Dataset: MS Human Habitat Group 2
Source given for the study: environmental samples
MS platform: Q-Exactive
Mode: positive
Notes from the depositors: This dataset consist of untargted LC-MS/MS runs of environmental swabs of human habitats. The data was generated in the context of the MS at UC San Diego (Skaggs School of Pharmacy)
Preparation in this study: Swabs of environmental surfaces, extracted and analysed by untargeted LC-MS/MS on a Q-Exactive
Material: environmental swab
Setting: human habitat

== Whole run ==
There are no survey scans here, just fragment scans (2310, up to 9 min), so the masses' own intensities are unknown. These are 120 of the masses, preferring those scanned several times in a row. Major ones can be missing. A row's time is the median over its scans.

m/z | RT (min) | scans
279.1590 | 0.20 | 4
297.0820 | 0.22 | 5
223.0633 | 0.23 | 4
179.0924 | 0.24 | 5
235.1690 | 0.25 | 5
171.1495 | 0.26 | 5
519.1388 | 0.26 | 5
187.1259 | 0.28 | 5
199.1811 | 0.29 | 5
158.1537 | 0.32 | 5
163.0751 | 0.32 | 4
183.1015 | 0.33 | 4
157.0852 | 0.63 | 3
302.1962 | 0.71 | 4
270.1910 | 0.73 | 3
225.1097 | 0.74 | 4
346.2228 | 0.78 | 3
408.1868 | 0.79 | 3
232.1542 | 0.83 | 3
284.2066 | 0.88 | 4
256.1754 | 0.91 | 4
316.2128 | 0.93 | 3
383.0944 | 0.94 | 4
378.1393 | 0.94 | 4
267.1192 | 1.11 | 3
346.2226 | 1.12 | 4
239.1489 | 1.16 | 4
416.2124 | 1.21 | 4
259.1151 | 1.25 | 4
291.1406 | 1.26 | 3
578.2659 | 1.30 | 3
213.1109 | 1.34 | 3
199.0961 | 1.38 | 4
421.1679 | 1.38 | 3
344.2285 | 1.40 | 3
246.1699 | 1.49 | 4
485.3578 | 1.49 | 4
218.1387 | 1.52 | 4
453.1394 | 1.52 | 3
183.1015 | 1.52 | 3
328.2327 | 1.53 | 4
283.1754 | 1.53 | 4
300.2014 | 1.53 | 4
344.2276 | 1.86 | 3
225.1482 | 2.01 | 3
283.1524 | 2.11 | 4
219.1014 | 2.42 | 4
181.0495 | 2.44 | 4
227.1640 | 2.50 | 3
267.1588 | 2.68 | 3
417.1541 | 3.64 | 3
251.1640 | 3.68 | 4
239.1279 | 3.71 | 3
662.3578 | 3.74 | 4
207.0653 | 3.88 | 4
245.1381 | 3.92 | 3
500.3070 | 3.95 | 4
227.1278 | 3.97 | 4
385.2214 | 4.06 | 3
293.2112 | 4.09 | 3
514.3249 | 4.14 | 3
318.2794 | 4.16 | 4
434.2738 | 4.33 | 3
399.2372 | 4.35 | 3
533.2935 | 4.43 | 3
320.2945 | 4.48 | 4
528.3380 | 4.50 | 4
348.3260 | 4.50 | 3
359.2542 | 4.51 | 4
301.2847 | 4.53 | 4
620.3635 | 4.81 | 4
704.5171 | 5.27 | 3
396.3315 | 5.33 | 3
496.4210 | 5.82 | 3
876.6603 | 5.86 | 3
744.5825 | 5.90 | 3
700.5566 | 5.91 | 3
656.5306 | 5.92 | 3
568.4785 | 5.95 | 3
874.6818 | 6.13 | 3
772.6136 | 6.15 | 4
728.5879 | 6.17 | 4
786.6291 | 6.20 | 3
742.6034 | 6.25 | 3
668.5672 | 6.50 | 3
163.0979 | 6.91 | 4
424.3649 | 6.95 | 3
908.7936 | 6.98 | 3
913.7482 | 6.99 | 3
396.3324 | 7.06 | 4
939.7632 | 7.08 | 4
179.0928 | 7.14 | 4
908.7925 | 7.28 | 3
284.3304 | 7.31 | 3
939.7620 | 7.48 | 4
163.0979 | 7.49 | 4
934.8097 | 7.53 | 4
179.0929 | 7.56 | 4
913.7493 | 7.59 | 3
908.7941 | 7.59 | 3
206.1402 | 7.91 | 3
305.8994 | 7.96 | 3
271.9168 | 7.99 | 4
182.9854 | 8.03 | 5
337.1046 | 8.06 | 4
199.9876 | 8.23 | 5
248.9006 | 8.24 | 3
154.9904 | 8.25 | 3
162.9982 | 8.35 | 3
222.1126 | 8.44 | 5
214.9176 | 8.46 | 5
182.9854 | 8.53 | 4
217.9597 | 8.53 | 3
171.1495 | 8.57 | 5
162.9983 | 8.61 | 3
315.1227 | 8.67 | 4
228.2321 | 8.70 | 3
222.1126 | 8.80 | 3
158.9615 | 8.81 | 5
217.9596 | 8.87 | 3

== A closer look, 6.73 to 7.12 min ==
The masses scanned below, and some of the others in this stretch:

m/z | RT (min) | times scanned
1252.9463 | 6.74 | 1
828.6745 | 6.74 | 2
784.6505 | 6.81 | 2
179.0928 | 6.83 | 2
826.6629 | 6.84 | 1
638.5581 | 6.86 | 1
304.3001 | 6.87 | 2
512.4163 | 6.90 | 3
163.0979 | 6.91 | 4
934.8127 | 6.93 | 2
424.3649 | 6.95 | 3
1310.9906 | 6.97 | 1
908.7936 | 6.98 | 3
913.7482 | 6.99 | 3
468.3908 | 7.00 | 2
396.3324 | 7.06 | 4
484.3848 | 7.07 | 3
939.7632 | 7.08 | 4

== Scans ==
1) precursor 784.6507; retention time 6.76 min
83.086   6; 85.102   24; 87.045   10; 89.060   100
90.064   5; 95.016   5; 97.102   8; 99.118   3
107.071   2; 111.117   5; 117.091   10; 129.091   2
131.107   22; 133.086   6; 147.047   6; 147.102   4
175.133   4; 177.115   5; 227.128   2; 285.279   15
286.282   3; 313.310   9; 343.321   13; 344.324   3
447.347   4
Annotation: Best ion formula, uncertain: C42H90NO11+.

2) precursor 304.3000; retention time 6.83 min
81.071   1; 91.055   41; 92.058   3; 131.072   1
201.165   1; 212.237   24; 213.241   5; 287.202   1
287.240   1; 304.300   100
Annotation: [M]+ of C21H38N: Benzododecinium, CCCCCCCCCCCC[N+](C)(C)Cc1ccccc1, or an isomer much like it. Likely class: Benzene and substituted derivatives. A better scan would help confirm this.

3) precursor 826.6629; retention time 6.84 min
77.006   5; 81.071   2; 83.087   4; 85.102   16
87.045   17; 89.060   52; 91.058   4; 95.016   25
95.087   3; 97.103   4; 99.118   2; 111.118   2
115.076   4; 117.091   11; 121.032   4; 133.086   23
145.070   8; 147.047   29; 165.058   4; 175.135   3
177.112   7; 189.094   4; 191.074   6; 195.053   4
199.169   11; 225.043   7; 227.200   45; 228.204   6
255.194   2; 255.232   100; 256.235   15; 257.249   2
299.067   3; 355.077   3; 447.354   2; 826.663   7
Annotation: Low-mass fragments fit 117.091 C6H13O2+, 89.060 C4H9O2+, 87.045 C4H7O2+, 85.102 C6H13+.

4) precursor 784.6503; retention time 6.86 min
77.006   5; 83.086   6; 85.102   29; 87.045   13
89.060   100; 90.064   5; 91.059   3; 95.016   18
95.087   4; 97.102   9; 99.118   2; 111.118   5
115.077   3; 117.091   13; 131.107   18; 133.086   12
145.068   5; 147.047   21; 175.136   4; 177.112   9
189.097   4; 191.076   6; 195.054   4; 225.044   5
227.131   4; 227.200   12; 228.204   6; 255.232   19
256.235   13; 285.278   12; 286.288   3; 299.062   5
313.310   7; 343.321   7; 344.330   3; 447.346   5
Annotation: Likely formula C42H86O11 ([M+NH4]+, ion C42H90NO11+).

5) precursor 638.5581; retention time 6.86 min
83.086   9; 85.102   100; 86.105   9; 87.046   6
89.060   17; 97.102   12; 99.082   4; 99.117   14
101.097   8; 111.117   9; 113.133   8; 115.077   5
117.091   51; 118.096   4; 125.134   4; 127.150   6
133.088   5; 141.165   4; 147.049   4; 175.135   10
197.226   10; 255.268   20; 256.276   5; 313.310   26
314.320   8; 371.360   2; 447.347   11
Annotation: Likely formula C35H72O8 ([M+NH4]+, ion C35H76NO8+).
Ranked candidates for C35H72O8 [M+NH4]+: CCCCCCCCCCCCCCOCC(C)OCC(C)OCC(C)OCC(C)OCC(C)OCC(C)OCC(C)O (in silico) 0.18; not listed 0.82

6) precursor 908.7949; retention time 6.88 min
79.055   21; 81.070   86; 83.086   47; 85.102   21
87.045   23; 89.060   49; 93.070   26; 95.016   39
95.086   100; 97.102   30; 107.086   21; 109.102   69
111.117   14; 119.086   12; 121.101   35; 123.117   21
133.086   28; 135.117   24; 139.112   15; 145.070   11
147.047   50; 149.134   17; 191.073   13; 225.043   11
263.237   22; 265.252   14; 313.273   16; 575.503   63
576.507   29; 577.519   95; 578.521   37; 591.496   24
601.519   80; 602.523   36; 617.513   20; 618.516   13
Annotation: Best ion formula, uncertain: C55H106NO8+.

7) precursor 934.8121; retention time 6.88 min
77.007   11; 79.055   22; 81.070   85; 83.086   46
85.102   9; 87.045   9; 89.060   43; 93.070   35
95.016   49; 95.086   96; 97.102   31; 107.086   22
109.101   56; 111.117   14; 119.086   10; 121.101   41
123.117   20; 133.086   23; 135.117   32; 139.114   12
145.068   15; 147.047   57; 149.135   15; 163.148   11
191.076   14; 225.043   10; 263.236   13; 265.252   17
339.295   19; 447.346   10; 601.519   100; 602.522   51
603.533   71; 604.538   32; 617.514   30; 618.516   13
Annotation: Likely formula C57H104O8 ([M+NH4]+, ion C57H108NO8+).

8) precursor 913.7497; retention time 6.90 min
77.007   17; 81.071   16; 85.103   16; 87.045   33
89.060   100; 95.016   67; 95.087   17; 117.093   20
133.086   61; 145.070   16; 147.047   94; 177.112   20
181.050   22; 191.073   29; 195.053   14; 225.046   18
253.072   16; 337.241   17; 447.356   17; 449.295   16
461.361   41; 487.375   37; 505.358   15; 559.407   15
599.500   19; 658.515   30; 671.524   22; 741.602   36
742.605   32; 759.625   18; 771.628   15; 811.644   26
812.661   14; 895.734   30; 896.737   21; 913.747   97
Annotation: Best ion formula, uncertain: C55H102NaO8+. A better scan would help confirm this.

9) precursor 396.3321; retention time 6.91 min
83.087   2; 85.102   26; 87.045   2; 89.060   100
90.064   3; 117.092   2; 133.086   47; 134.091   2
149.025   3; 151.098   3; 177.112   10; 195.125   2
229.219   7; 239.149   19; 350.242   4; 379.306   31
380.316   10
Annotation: Tentatively 2-[2-[2-[2-(2-decoxyethoxy)ethoxy]ethoxy]ethoxy]ethanol, CCCCCCCCCCOCCOCCOCCOCCOCCO or a related isomer (C20H42O6, [M+NH4]+). Likely class: Organooxygen compounds.
Ranked candidates for C20H42O6 [M+NH4]+: 2-[2-[2-[2-(2-decoxyethoxy)ethoxy]ethoxy]ethoxy]ethanol, CCCCCCCCCCOCCOCCOCCOCCOCCO 0.32; CCCCC(C)CCCCOCCOCCOCCOCCOCCO 0.06; CCCCCCC(C)CCOCCOCCOCCOCCOCCO 0.05; CC(C)CCCCCCCOCCOCCOCCOCCOCCO 0.04; CCCCCC(C)CCCOCCOCCOCCOCCOCCO 0.04; not listed 0.49

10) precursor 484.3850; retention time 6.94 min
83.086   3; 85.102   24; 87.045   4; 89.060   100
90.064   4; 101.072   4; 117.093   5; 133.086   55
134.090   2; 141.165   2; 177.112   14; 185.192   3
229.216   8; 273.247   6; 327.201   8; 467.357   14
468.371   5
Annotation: Tentatively CCCCCCCCCCOCCOCCOCCOCCOCCOCCOCCO or a related isomer (C24H50O8, [M+NH4]+). Likely class: Organooxygen compounds.
Ranked candidates for C24H50O8 [M+NH4]+: CCCCCCCCCCOCCOCCOCCOCCOCCOCCOCCO 0.38; not listed 0.62

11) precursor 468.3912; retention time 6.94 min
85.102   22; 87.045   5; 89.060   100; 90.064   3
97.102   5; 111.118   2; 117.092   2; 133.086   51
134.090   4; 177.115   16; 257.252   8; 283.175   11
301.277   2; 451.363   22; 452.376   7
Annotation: Likely formula C24H50O7 ([M+NH4]+, ion C24H54NO7+). Likely class: Organooxygen compounds.
Ranked candidates for C24H50O7 [M+NH4]+: Hexaethylene glycol monododecyl ether, CCCCCCCCCCCCOCCOCCOCCOCCOCCOCCO 0.20; CCCCCCCCCCC(C)OCCOCCOCCOCCOCCOCCO (in silico) 0.05; not listed 0.75

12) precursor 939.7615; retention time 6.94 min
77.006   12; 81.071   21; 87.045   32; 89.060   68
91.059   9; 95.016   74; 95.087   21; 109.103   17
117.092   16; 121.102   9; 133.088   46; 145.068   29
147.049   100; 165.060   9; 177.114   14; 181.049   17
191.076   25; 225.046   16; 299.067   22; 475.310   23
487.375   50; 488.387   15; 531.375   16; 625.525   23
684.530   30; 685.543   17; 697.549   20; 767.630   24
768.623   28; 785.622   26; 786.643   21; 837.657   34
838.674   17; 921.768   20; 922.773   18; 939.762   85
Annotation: Best ion formula, uncertain: C57H104NaO8+. A better scan would help confirm this.

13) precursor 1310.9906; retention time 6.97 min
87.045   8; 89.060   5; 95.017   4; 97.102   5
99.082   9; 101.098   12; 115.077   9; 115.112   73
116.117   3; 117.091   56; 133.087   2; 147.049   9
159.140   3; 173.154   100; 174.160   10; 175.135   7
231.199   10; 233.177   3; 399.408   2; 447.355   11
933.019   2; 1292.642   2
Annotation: Low-mass fragments fit 117.091 C6H13O2+, 115.112 C7H15O+, 89.060 C4H9O2+.

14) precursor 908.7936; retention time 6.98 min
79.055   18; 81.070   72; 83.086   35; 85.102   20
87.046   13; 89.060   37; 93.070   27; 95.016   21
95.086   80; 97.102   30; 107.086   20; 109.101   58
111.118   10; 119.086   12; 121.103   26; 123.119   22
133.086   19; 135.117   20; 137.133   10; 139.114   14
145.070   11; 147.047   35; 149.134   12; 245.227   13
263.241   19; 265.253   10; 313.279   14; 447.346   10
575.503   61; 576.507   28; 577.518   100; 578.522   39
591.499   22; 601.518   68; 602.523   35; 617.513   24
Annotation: Best ion formula, uncertain: C55H106NO8+.

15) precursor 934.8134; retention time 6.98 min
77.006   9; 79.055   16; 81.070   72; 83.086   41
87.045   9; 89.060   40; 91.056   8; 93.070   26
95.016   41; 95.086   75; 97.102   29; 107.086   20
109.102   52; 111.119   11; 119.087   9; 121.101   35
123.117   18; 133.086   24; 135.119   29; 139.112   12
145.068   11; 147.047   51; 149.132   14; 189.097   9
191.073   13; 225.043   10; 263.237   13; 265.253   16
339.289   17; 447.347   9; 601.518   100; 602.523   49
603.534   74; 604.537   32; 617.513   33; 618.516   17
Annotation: Low-mass fragments fit 109.102 C8H13+, 95.086 C7H11+, 89.060 C4H9O2+, 83.086 C6H11+, 81.070 C6H9+.

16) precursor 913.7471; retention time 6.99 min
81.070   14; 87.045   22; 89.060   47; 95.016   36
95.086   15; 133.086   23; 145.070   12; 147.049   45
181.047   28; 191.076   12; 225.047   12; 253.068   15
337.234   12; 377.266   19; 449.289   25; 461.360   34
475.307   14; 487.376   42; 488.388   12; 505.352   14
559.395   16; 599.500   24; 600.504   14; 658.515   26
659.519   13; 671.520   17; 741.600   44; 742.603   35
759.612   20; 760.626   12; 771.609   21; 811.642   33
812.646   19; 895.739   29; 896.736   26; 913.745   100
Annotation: Likely formula C55H102O8 ([M+Na]+, ion C55H102NaO8+). A better scan would help confirm this.

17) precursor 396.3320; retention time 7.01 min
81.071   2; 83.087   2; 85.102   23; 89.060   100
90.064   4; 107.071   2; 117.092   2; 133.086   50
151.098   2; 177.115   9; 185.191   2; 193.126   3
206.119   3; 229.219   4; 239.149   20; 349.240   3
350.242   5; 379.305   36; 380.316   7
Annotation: Tentatively 2-[2-[2-[2-(2-decoxyethoxy)ethoxy]ethoxy]ethoxy]ethanol, CCCCCCCCCCOCCOCCOCCOCCOCCO or a related isomer (C20H42O6, [M+NH4]+).
Ranked candidates for C20H42O6 [M+NH4]+: 2-[2-[2-[2-(2-decoxyethoxy)ethoxy]ethoxy]ethoxy]ethanol, CCCCCCCCCCOCCOCCOCCOCCOCCO 0.31; CCCCC(C)CCCCOCCOCCOCCOCCOCCO 0.06; CCCCCCC(C)CCOCCOCCOCCOCCOCCO 0.05; CC(C)CCCCCCCOCCOCCOCCOCCOCCO 0.04; CCCCCC(C)CCCOCCOCCOCCOCCOCCO 0.04; not listed 0.50

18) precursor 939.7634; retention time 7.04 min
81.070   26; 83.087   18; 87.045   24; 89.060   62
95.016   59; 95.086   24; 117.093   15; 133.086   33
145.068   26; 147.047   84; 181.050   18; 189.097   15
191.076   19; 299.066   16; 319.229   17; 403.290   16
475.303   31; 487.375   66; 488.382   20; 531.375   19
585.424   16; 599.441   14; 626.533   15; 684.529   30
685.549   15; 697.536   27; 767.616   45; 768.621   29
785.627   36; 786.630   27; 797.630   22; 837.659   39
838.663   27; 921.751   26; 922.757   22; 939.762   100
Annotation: Best ion formula, uncertain: C57H104NaO8+. A better scan would help confirm this.

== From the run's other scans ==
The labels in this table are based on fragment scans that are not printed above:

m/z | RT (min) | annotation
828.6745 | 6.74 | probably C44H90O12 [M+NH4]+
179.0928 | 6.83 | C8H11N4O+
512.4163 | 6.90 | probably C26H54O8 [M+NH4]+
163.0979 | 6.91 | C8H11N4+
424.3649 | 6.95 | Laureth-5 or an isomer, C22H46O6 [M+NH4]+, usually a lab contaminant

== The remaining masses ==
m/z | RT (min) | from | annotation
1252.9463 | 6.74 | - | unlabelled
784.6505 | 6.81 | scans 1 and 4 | probably C42H86O11 [M+NH4]+
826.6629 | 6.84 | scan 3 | unlabelled
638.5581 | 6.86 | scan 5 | probably C35H72O8 [M+NH4]+, in a PEG-type series, so probably a contaminant
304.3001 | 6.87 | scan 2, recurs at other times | likely Benzododecinium or an isomer, C21H38N [M]+, usually a lab contaminant (perhaps background, or a peak's tail)
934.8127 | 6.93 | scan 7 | probably C57H104O8 [M+NH4]+
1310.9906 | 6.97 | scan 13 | unlabelled
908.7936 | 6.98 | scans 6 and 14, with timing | probably [M+NH4]+ of the molecule that gives 913.7482 (C55H102O8)
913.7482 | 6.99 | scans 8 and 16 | probably C55H102O8 [M+Na]+
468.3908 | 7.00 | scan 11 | probably C24H50O7 [M+NH4]+
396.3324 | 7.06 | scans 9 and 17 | tentatively 2-[2-[2-[2-(2-decoxyethoxy)ethoxy]ethoxy]ethoxy]ethanol or an isomer, C20H42O6 [M+NH4]+, usually a lab contaminant
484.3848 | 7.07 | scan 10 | tentatively CCCCCCCCCCOCCOCCOCCOCCOCCOCCOCCO or an isomer, C24H50O8 [M+NH4]+, usually a lab contaminant
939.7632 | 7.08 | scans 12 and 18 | tentatively C57H104NaO8+

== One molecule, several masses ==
- At 6.99 min, 2 masses probably come from one molecule, C55H102O8: 913.7482 [M+Na]+ and 908.7936 [M+NH4]+.